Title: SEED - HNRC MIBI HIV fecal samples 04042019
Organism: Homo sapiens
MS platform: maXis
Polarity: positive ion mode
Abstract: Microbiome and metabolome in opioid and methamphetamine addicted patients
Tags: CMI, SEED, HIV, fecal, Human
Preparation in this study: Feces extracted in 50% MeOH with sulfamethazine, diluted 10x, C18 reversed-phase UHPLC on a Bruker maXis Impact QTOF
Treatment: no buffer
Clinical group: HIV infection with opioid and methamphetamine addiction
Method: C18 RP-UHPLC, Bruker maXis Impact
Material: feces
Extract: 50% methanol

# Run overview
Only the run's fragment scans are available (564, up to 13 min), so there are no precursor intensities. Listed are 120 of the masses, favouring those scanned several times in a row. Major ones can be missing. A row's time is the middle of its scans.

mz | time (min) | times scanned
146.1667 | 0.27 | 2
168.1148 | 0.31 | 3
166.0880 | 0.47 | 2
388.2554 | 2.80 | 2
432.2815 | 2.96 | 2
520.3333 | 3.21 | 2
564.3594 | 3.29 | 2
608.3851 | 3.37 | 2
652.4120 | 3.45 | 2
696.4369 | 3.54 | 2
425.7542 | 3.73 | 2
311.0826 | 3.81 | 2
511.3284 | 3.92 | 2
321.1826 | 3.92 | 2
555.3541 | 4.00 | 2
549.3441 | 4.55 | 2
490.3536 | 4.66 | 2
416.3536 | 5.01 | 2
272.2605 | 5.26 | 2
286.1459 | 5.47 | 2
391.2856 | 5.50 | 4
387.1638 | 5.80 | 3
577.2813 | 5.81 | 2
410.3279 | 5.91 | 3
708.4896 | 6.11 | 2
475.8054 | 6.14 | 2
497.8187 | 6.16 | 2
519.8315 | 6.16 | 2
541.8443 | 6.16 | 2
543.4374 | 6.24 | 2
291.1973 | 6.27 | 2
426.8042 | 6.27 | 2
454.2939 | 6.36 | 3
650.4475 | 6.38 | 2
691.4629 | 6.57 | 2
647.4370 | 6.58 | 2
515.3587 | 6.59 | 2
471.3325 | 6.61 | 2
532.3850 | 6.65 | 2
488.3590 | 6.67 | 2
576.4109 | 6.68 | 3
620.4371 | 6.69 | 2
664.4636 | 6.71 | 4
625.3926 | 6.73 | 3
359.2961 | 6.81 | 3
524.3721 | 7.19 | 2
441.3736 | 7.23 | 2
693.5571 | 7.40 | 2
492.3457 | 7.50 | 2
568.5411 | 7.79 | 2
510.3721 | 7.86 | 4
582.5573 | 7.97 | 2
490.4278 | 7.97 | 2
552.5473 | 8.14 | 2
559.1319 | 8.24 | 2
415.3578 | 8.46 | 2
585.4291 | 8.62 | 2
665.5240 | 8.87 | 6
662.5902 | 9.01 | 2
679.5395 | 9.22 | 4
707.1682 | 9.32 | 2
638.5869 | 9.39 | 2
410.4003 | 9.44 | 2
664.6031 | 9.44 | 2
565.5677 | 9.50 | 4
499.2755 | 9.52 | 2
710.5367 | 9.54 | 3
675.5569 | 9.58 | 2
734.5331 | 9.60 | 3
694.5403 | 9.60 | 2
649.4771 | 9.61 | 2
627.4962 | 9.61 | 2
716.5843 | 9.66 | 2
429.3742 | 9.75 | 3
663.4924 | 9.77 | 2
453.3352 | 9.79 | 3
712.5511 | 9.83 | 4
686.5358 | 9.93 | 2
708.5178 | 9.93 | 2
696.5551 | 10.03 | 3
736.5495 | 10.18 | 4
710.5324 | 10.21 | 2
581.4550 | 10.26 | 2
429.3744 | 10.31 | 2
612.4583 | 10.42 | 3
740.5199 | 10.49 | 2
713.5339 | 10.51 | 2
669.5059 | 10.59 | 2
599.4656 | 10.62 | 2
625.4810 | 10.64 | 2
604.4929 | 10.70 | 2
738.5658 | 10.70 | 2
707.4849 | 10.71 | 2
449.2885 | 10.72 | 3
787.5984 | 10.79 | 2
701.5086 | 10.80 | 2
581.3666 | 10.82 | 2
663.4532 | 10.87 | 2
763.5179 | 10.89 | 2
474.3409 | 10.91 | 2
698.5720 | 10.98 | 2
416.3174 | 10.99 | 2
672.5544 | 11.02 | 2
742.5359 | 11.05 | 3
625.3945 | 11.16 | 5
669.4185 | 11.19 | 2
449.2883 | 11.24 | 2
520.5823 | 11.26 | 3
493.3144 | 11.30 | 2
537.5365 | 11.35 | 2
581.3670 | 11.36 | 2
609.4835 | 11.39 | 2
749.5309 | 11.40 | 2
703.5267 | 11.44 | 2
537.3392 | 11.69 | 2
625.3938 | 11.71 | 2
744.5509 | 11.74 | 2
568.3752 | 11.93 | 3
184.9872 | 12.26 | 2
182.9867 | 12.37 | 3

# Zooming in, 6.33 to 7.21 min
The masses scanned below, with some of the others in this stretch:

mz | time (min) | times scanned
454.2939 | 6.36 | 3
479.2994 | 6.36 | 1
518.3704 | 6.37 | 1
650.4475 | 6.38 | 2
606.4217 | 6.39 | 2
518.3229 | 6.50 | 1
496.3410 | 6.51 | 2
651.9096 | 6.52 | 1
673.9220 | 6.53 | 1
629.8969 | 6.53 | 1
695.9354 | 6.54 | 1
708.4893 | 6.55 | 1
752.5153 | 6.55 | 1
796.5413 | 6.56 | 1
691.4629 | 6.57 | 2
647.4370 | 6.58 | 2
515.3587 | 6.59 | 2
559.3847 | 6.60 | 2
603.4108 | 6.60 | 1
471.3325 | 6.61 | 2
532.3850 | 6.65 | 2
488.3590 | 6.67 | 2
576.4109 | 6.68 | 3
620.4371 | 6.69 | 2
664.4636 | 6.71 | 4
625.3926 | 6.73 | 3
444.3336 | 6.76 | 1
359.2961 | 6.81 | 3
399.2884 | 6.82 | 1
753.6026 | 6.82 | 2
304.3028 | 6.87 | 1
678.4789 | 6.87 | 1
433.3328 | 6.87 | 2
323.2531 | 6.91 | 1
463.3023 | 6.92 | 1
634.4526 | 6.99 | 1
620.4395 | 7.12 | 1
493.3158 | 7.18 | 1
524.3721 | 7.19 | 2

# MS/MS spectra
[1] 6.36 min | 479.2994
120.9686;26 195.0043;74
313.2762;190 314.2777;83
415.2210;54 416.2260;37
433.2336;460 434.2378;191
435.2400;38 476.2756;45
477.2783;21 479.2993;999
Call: Composition C25H44NaO7+; not identified further. Another ion of the same compound would help confirm this.

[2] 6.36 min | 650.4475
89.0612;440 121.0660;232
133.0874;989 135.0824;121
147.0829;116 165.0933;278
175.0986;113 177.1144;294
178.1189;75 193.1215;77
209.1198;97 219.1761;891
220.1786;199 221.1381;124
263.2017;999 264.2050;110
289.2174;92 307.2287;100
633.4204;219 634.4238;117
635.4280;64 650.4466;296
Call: Tentatively CCCCCCCCOc1ccc(COCCOCCOCCOCCOCCOCCOCCOCCOCCO)cc1 or a related isomer (C33H60O11, [M+NH4]+). This scan alone may not settle the call.
Peak formulas, by exact mass: 89.0612: C4H9O2+; 121.0660: C8H9O+; 133.0874: C6H13O3+; 135.0824: C9H11O+; 147.0829: C10H11O+; 165.0933: C10H13O2+; 175.0986: C8H15O4+; 177.1144: C8H17O4+; 209.1198: C12H17O3+; 219.1761: C15H23O+; 263.2017: C17H27O2+; 289.2174: C19H29O2+; 307.2287: C19H31O3+; 634.4238: C32H60NO11+ loss of CH4; 650.4466: C33H64NO11+ precursor

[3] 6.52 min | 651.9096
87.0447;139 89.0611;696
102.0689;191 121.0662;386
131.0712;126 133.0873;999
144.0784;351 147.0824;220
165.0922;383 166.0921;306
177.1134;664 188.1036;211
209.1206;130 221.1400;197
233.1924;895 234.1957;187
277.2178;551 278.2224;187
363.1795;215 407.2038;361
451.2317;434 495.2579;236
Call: Fragments with one fitting formula: 89.0611 C4H9O2+, 87.0447 C4H7O2+. No formula scored well. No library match.

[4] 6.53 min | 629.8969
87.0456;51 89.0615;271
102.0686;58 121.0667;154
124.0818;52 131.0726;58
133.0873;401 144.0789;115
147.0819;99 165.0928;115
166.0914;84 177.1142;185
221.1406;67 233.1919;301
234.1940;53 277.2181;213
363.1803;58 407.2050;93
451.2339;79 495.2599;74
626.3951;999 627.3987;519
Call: Fragments with one fitting formula: 89.0615 C4H9O2+, 87.0456 C4H7O2+. No formula scored well. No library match.

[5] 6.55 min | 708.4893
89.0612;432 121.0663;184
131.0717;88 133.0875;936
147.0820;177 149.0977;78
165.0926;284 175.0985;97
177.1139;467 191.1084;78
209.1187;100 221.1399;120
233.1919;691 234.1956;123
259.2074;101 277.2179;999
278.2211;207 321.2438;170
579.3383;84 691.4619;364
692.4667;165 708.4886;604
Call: Tentatively Octoxynol-11, CC(C)(C)CC(C)(C)c1ccc(OCCOCCOCCOCCOCCOCCOCCOCCOCCOCCOCCO)cc1 or a related isomer (C36H66O12, [M+NH4]+).
Possible structures for C36H66O12 [M+NH4]+ (probability): Octoxynol-11, CC(C)(C)CC(C)(C)c1ccc(OCCOCCOCCOCCOCCOCCOCCOCCOCCOCCOCCO)cc1 (0.38); CCCCCCCCc1ccc(OCCOCCOCCOCCOCCOCCOCCOCCOCCOCCOCCO)cc1 (0.11); none of these (0.51)
Peak formulas, by exact mass: 89.0612: C4H9O2+; 121.0663: C8H9O+; 131.0717: C6H11O3+; 133.0875: C6H13O3+; 147.0820: C10H11O+; 149.0977: C10H13O+; 165.0926: C10H13O2+; 175.0985: C8H15O4+; 177.1139: C8H17O4+; 191.1084: C12H15O2+; 209.1187: C12H17O3+; 221.1399: C10H21O5+; 233.1919: C16H25O+; 259.2074: C18H27O+; 277.2179: C18H29O2+; 321.2438: C20H33O3+; 579.3383: C28H51O12+ loss of C8H19N; 708.4886: C36H70NO12+ precursor

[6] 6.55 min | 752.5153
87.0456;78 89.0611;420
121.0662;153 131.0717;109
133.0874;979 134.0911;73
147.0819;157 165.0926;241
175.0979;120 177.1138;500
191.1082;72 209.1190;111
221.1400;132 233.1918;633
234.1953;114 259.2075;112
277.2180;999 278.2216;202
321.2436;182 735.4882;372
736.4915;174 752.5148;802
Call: Tentatively CC(C)(C)CC(C)(C)c1ccc(OCCOCCOCCOCCOCCOCCOCCOCCOCCOCCOCCOCCO)cc1 or a related isomer (C38H70O13, [M+NH4]+).
Possible structures for C38H70O13 [M+NH4]+ (probability): CC(C)(C)CC(C)(C)c1ccc(OCCOCCOCCOCCOCCOCCOCCOCCOCCOCCOCCOCCO)cc1 (0.47); CCCCCCCCc1ccc(OCCOCCOCCOCCOCCOCCOCCOCCOCCOCCOCCOCCO)cc1 (0.12); none of these (0.41)
Peak formulas, by exact mass: 87.0456: C4H7O2+; 89.0611: C4H9O2+; 121.0662: C8H9O+; 131.0717: C6H11O3+; 133.0874: C6H13O3+; 147.0819: C10H11O+; 165.0926: C10H13O2+; 175.0979: C8H15O4+; 177.1138: C8H17O4+; 191.1082: C12H15O2+; 209.1190: C12H17O3+; 221.1400: C10H21O5+; 233.1918: C16H25O+; 259.2075: C18H27O+; 277.2180: C18H29O2+; 321.2436: C20H33O3+; 752.5148: C38H74NO13+ precursor

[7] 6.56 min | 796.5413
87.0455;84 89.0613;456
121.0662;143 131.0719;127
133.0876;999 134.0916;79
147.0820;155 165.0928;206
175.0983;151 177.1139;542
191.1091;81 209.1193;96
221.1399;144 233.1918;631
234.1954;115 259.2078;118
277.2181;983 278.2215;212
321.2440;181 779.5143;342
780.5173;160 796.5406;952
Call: Neutral losses: NH3 to 779.5143. Fragments with one fitting formula: 89.0613 C4H9O2+, 87.0455 C4H7O2+. No formula scored well. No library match.

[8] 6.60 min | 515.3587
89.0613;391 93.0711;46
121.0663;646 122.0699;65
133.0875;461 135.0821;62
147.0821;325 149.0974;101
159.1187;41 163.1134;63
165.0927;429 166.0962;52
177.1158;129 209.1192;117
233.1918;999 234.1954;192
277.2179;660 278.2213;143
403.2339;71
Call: [M+H]+ of C28H50O8; best candidate, uncertain: CC(C)(C)CC(C)(C)c1ccc(OCCOCCOCCOCCOCCOCCOCCO)cc1. Class: Benzene and substituted derivatives.
Possible structures for C28H50O8 [M+H]+ (probability): CC(C)(C)CC(C)(C)c1ccc(OCCOCCOCCOCCOCCOCCOCCO)cc1 (0.65); CCCCCCCCc1ccc(OCCOCCOCCOCCOCCOCCOCCO)cc1 (0.03); none of these (0.32)
Peak formulas, by exact mass: 93.0711: C7H9+; 121.0663: C8H9O+; 135.0821: C9H11O+; 147.0821: C10H11O+; 149.0974: C10H13O+; 159.1187: C12H15+; 163.1134: C11H15O+; 165.0927: C10H13O2+; 209.1192: C12H17O3+; 233.1918: C16H25O+; 277.2179: C18H29O2+; 403.2339: C20H35O8+ loss of C8H16

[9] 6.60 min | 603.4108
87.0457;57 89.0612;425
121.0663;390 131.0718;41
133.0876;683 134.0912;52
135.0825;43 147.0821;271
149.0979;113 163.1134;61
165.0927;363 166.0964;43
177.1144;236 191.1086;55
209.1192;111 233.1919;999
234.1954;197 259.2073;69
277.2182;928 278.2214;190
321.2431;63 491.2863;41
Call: [M+H]+ of C32H58O10; best candidate, uncertain: Igepal CA, CC(C)(C)CC(C)(C)c1ccc(OCCOCCOCCOCCOCCOCCOCCOCCOCCO)cc1. Class: Benzene and substituted derivatives.
Possible structures for C32H58O10 [M+H]+ (probability): Igepal CA, CC(C)(C)CC(C)(C)c1ccc(OCCOCCOCCOCCOCCOCCOCCOCCOCCO)cc1 (0.54); none of these (0.46)
Peak formulas, by exact mass: 87.0457: C4H7O2+; 89.0612: C4H9O2+; 121.0663: C8H9O+; 131.0718: C6H11O3+; 133.0876: C6H13O3+; 135.0825: C9H11O+; 147.0821: C10H11O+; 149.0979: C10H13O+; 163.1134: C11H15O+; 165.0927: C10H13O2+; 177.1144: C8H17O4+; 191.1086: C12H15O2+; 209.1192: C12H17O3+; 233.1919: C16H25O+; 259.2073: C18H27O+; 277.2182: C18H29O2+; 321.2431: C20H33O3+; 491.2863: C24H43O10+ loss of C8H16

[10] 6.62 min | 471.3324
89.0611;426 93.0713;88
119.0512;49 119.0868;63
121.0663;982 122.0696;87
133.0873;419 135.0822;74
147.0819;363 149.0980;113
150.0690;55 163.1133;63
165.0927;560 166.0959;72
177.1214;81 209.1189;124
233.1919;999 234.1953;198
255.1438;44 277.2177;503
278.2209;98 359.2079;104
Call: [M+H]+ of C26H46O7; best candidate, uncertain: CC(C)(C)CC(C)(C)c1ccc(OCCOCCOCCOCCOCCOCCO)cc1. Class: Benzene and substituted derivatives.
Possible structures for C26H46O7 [M+H]+ (probability): CC(C)(C)CC(C)(C)c1ccc(OCCOCCOCCOCCOCCOCCO)cc1 (0.63); none of these (0.37)
Peak formulas, by exact mass: 93.0713: C7H9+; 119.0512: C8H7O+; 119.0868: C9H11+; 121.0663: C8H9O+; 135.0822: C9H11O+; 147.0819: C10H11O+; 149.0980: C10H13O+; 163.1133: C11H15O+; 165.0927: C10H13O2+; 209.1189: C12H17O3+; 233.1919: C16H25O+; 277.2177: C18H29O2+ loss of C8H18O5; 359.2079: C18H31O7+ loss of C8H16

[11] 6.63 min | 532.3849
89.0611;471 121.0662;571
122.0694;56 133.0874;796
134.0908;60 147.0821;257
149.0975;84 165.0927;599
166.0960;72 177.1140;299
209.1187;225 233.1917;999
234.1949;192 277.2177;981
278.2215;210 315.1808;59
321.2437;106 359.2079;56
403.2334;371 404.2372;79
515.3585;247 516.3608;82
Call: Appears at about the same time as scan 8, and the two masses fit one molecule, C28H50O8, as [M+H]+ there and [M+NH4]+ here. [M+NH4]+ of C28H50O8, probably CC(C)(C)CC(C)(C)c1ccc(OCCOCCOCCOCCOCCOCCOCCO)cc1. Class: Benzene and substituted derivatives.
Possible structures for C28H50O8 [M+NH4]+ (probability): CC(C)(C)CC(C)(C)c1ccc(OCCOCCOCCOCCOCCOCCOCCO)cc1 (0.76); none of these (0.24)
Peak formulas, by exact mass: 121.0662: C8H9O+; 147.0821: C10H11O+; 149.0975: C10H13O+; 165.0927: C10H13O2+; 209.1187: C12H17O3+; 233.1917: C16H25O+; 277.2177: C18H29O2+; 315.1808: C16H27O6+; 359.2079: C18H31O7+ loss of C10H23NO; 403.2334: C20H35O8+ loss of C8H19N; 515.3585: C28H51O8+ loss of NH3

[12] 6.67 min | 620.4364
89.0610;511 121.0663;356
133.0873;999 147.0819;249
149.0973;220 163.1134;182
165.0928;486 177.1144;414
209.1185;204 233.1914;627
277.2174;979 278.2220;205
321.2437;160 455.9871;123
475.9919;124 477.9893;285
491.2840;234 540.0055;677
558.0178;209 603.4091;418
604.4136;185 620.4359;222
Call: [M+NH4]+ of C32H58O10; best candidate, uncertain: Igepal CA, CC(C)(C)CC(C)(C)c1ccc(OCCOCCOCCOCCOCCOCCOCCOCCOCCO)cc1. Class: Benzene and substituted derivatives.
Possible structures for C32H58O10 [M+NH4]+ (probability): Igepal CA, CC(C)(C)CC(C)(C)c1ccc(OCCOCCOCCOCCOCCOCCOCCOCCOCCO)cc1 (0.51); CCCCCCCCc1ccc(OCCOCCOCCOCCOCCOCCOCCOCCOCCO)cc1 (0.13); CC(C)CCCCCc1ccc(OCCOCCOCCOCCOCCOCCOCCOCCOCCO)cc1 (0.04); none of these (0.32)
Peak formulas, by exact mass: 89.0610: C4H9O2+; 121.0663: C8H9O+; 133.0873: C6H13O3+; 147.0819: C10H11O+; 149.0973: C10H13O+; 163.1134: C11H15O+; 165.0928: C10H13O2+; 177.1144: C8H17O4+; 209.1185: C12H17O3+; 233.1914: C16H25O+; 277.2174: C18H29O2+; 321.2437: C20H33O3+; 620.4359: C32H62NO10+ precursor

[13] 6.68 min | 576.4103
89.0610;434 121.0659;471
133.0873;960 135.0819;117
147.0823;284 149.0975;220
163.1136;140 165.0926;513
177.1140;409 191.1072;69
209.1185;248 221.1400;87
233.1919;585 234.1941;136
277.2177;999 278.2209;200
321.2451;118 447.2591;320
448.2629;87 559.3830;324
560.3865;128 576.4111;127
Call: [M+NH4]+ of C30H54O9; best candidate, uncertain: Anapoe-X-114, CC(C)(C)CC(C)(C)c1ccc(OCCOCCOCCOCCOCCOCCOCCOCCO)cc1.
Possible structures for C30H54O9 [M+NH4]+ (probability): Anapoe-X-114, CC(C)(C)CC(C)(C)c1ccc(OCCOCCOCCOCCOCCOCCOCCOCCO)cc1 (0.59); none of these (0.41)
Peak formulas, by exact mass: 89.0610: C4H9O2+; 121.0659: C8H9O+; 133.0873: C6H13O3+; 135.0819: C9H11O+; 147.0823: C10H11O+; 149.0975: C10H13O+; 163.1136: C11H15O+; 165.0926: C10H13O2+; 177.1140: C8H17O4+; 191.1072: C12H15O2+; 209.1185: C12H17O3+; 221.1400: C10H21O5+; 233.1919: C16H25O+; 277.2177: C18H29O2+; 447.2591: C22H39O9+ loss of C8H19N; 576.4111: C30H58NO9+ precursor

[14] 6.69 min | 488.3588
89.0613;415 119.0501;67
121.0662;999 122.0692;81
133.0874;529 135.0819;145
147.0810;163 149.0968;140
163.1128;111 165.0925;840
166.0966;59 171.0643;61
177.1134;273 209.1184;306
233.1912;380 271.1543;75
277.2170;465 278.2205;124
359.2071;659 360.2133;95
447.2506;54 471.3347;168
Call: Appears at about the same time as scan 10, and together they fit one molecule, C26H46O7, as [M+H]+ there and [M+NH4]+ here. Tentatively CC(C)(C)CC(C)(C)c1ccc(OCCOCCOCCOCCOCCOCCO)cc1 or a related isomer (C26H46O7, [M+NH4]+). Class: Benzene and substituted derivatives.
Possible structures for C26H46O7 [M+NH4]+ (probability): CC(C)(C)CC(C)(C)c1ccc(OCCOCCOCCOCCOCCOCCO)cc1 (0.42); none of these (0.58)
Peak formulas, by exact mass: 119.0501: C8H7O+; 121.0662: C8H9O+; 135.0819: C9H11O+; 147.0810: C10H11O+; 149.0968: C10H13O+; 163.1128: C11H15O+; 165.0925: C10H13O2+; 209.1184: C12H17O3+; 233.1912: C16H25O+; 271.1543: C14H23O5+; 359.2071: C18H31O7+ loss of C8H19N; 471.3347: C26H47O7+ loss of NH3

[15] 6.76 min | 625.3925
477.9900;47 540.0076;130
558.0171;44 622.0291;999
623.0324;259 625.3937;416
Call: Comes out with scan 12, and the two masses fit one molecule, C32H58O10, as [M+NH4]+ there and [M+Na]+ here. That would make the ion C32H58NaO10+.

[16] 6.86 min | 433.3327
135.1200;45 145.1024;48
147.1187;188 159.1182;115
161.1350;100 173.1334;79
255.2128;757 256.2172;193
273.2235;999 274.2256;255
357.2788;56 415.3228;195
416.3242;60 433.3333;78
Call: Tentatively Barbourgenin, CC1C2C(CC3C4CCC5CC(O)CCC5(C)C4CCC32C)OC12CCC(CO)CO2 or a related isomer (C27H44O4, [M+H]+).
Peak formulas, by exact mass: 145.1024: C11H13+; 147.1187: C11H15+; 159.1182: C12H15+; 161.1350: C12H17+; 173.1334: C13H17+; 255.2128: C19H27+ loss of C8H18O4; 273.2235: C19H29O+ loss of C8H16O3; 357.2788: C24H37O2+ loss of C3H8O2; 415.3228: C27H43O3+ loss of H2O; 433.3333: C27H45O4+ precursor

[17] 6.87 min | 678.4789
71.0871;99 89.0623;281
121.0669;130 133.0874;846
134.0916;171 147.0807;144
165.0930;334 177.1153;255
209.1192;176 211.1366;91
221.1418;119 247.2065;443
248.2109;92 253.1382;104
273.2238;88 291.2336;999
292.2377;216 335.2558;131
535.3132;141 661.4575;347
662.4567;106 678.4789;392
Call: Tentatively CCCCCCCCCc1ccc(OCCOCCOCCOCCOCCOCCOCCOCCOCCOCCO)cc1 or a related isomer (C35H64O11, [M+NH4]+).
Possible structures for C35H64O11 [M+NH4]+ (probability): CCCCCCCCCc1ccc(OCCOCCOCCOCCOCCOCCOCCOCCOCCOCCO)cc1 (0.27); CCCCCCC(C)(C)c1ccc(OCCOCCOCCOCCOCCOCCOCCOCCOCCOCCO)cc1 (0.16); CC(C)CC(C)CC(C)c1ccc(OCCOCCOCCOCCOCCOCCOCCOCCOCCOCCO)cc1 (0.04); none of these (0.53)
Peak formulas, by exact mass: 71.0871: C5H11+; 121.0669: C8H9O+; 133.0874: C6H13O3+; 147.0807: C10H11O+; 165.0930: C10H13O2+; 177.1153: C8H17O4+; 209.1192: C12H17O3+; 211.1366: C12H19O3+; 221.1418: C10H21O5+; 247.2065: C17H27O+; 273.2238: C19H29O+; 291.2336: C19H31O2+; 535.3132: C26H47O11+ loss of C9H21N; 661.4575: C35H65O11+ loss of NH3; 662.4567: C34H64NO11+ loss of CH4; 678.4789: C35H68NO11+ precursor

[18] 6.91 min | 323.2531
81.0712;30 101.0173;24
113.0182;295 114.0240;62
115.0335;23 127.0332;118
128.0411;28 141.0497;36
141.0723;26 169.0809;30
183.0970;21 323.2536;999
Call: Fragments with one fitting formula: 141.0723 C11H9+, 81.0712 C6H9+. Formula candidates: C19H35N2S+ 0.26. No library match.

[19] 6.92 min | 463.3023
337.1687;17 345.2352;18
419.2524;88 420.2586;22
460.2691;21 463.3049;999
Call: Best ion formula, uncertain: C25H44NaO6+. This scan alone may not settle the call.

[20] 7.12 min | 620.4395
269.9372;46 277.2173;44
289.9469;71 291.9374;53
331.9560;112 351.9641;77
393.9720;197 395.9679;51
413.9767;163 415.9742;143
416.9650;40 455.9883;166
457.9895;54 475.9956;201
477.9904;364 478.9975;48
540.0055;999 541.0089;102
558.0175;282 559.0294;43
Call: Composition C32H62NO10+; not identified further. This scan alone may not settle the call. Some main peaks are unassigned, so the spectrum may be mixed.

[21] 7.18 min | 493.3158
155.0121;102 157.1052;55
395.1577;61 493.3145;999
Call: Best ion formula, uncertain: C26H46NaO7+. This scan alone may not settle the call.

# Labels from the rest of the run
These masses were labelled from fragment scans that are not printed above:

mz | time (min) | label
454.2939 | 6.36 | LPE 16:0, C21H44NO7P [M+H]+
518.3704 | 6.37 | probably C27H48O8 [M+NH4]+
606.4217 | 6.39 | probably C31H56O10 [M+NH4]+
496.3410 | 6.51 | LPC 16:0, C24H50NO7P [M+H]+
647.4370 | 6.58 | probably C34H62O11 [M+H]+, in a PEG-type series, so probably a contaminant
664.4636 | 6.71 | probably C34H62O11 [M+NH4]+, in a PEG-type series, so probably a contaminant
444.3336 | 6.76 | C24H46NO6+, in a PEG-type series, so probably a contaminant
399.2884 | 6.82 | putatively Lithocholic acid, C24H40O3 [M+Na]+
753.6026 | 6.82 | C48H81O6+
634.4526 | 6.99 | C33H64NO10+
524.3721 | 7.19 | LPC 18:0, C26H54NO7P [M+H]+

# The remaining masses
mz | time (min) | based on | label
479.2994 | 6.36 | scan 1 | probably C25H44NaO7+
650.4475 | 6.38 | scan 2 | tentatively CCCCCCCCOc1ccc(COCCOCCOCCOCCOCCOCCOCCOCCOCCO)cc1 or an isomer, C33H60O11 [M+NH4]+, usually a lab contaminant
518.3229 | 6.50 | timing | probably [M+Na]+ of the molecule that gives 496.3410 (LPC 16:0)
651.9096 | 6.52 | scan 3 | not assigned
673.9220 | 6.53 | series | probably an ethoxylated polymer, one of a series with steps of C2H4O
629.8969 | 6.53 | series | probably an ethoxylated polymer, one of a series with steps of C2H4O
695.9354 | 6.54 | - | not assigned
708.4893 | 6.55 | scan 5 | tentatively Octoxynol-11 or an isomer, C36H66O12 [M+NH4]+, usually a lab contaminant
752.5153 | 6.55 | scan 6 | tentatively CC(C)(C)CC(C)(C)c1ccc(OCCOCCOCCOCCOCCOCCOCCOCCOCCOCCOCCOCCO)cc1 or an isomer, C38H70O13 [M+NH4]+, usually a lab contaminant
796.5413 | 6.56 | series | probably an ethoxylated polymer, one of a series with steps of C2H4O
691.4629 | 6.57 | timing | probably [M+H]+ of the molecule that gives 708.4893 (tentatively Octoxynol-11 or an isomer), usually a lab contaminant
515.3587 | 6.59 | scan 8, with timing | probably [M+H]+ of the molecule that gives 532.3850 (C28H50O8), usually a lab contaminant
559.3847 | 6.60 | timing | probably [M+H]+ of the molecule that gives 576.4109 (tentatively Anapoe-X-114), usually a lab contaminant
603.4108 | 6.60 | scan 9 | tentatively Igepal CA, C32H58O10 [M+H]+, usually a lab contaminant
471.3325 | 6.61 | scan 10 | tentatively CC(C)(C)CC(C)(C)c1ccc(OCCOCCOCCOCCOCCOCCO)cc1, C26H46O7 [M+H]+, usually a lab contaminant
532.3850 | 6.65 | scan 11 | likely CC(C)(C)CC(C)(C)c1ccc(OCCOCCOCCOCCOCCOCCOCCO)cc1, C28H50O8 [M+NH4]+, usually a lab contaminant
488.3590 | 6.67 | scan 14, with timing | probably [M+NH4]+ of the molecule that gives 471.3325 (C26H46O7), usually a lab contaminant
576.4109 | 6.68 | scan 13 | tentatively Anapoe-X-114, C30H54O9 [M+NH4]+, usually a lab contaminant
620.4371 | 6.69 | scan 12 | tentatively Igepal CA, C32H58O10 [M+NH4]+, usually a lab contaminant
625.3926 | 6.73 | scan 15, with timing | probably [M+Na]+ of the molecule that gives 620.4371 (tentatively Igepal CA), usually a lab contaminant
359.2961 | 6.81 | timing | probably [M+H-H2O]+ of the molecule that gives 399.2884 (putatively Lithocholic acid)
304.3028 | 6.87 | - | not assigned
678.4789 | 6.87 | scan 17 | tentatively CCCCCCCCCc1ccc(OCCOCCOCCOCCOCCOCCOCCOCCOCCOCCO)cc1 or an isomer, C35H64O11 [M+NH4]+, usually a lab contaminant
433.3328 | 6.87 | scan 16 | tentatively Barbourgenin or an isomer, C27H44O4 [M+H]+
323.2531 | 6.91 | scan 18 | not assigned
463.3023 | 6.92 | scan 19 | tentatively C25H44NaO6+
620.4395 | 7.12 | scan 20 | probably C32H62NO10+ (the spectrum may be mixed), in a PEG-type series, so probably a contaminant
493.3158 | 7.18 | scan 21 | tentatively C26H46NaO7+

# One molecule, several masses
- At 6.51 min, 2 masses probably come from one molecule, LPC 16:0 (C24H50NO7P): 496.3410 [M+H]+ and 518.3229 [M+Na]+.
- At 6.55 min, 2 masses probably come from one molecule, tentatively Octoxynol-11 or an isomer (C36H66O12), usually a lab contaminant: 708.4893 [M+NH4]+ and 691.4629 [M+H]+.
- At 6.61 min, 2 masses probably come from one molecule, tentatively CC(C)(C)CC(C)(C)c1ccc(OCCOCCOCCOCCOCCOCCO)cc1 (C26H46O7), usually a lab contaminant: 471.3325 [M+H]+ and 488.3590 [M+NH4]+.
- At 6.65 min, 2 masses probably come from one molecule, likely CC(C)(C)CC(C)(C)c1ccc(OCCOCCOCCOCCOCCOCCOCCO)cc1 (C28H50O8), usually a lab contaminant: 532.3850 [M+NH4]+ and 515.3587 [M+H]+.
- At 6.68 min, 2 masses probably come from one molecule, tentatively Anapoe-X-114 (C30H54O9), usually a lab contaminant: 576.4109 [M+NH4]+ and 559.3847 [M+H]+.
- At 6.69 min, 2 masses probably come from one molecule, tentatively Igepal CA (C32H58O10), usually a lab contaminant: 620.4371 [M+NH4]+ and 625.3926 [M+Na]+.
- At 6.82 min, 2 masses probably come from one molecule, putatively Lithocholic acid (C24H40O3): 399.2884 [M+Na]+ and 359.2961 [M+H-H2O]+.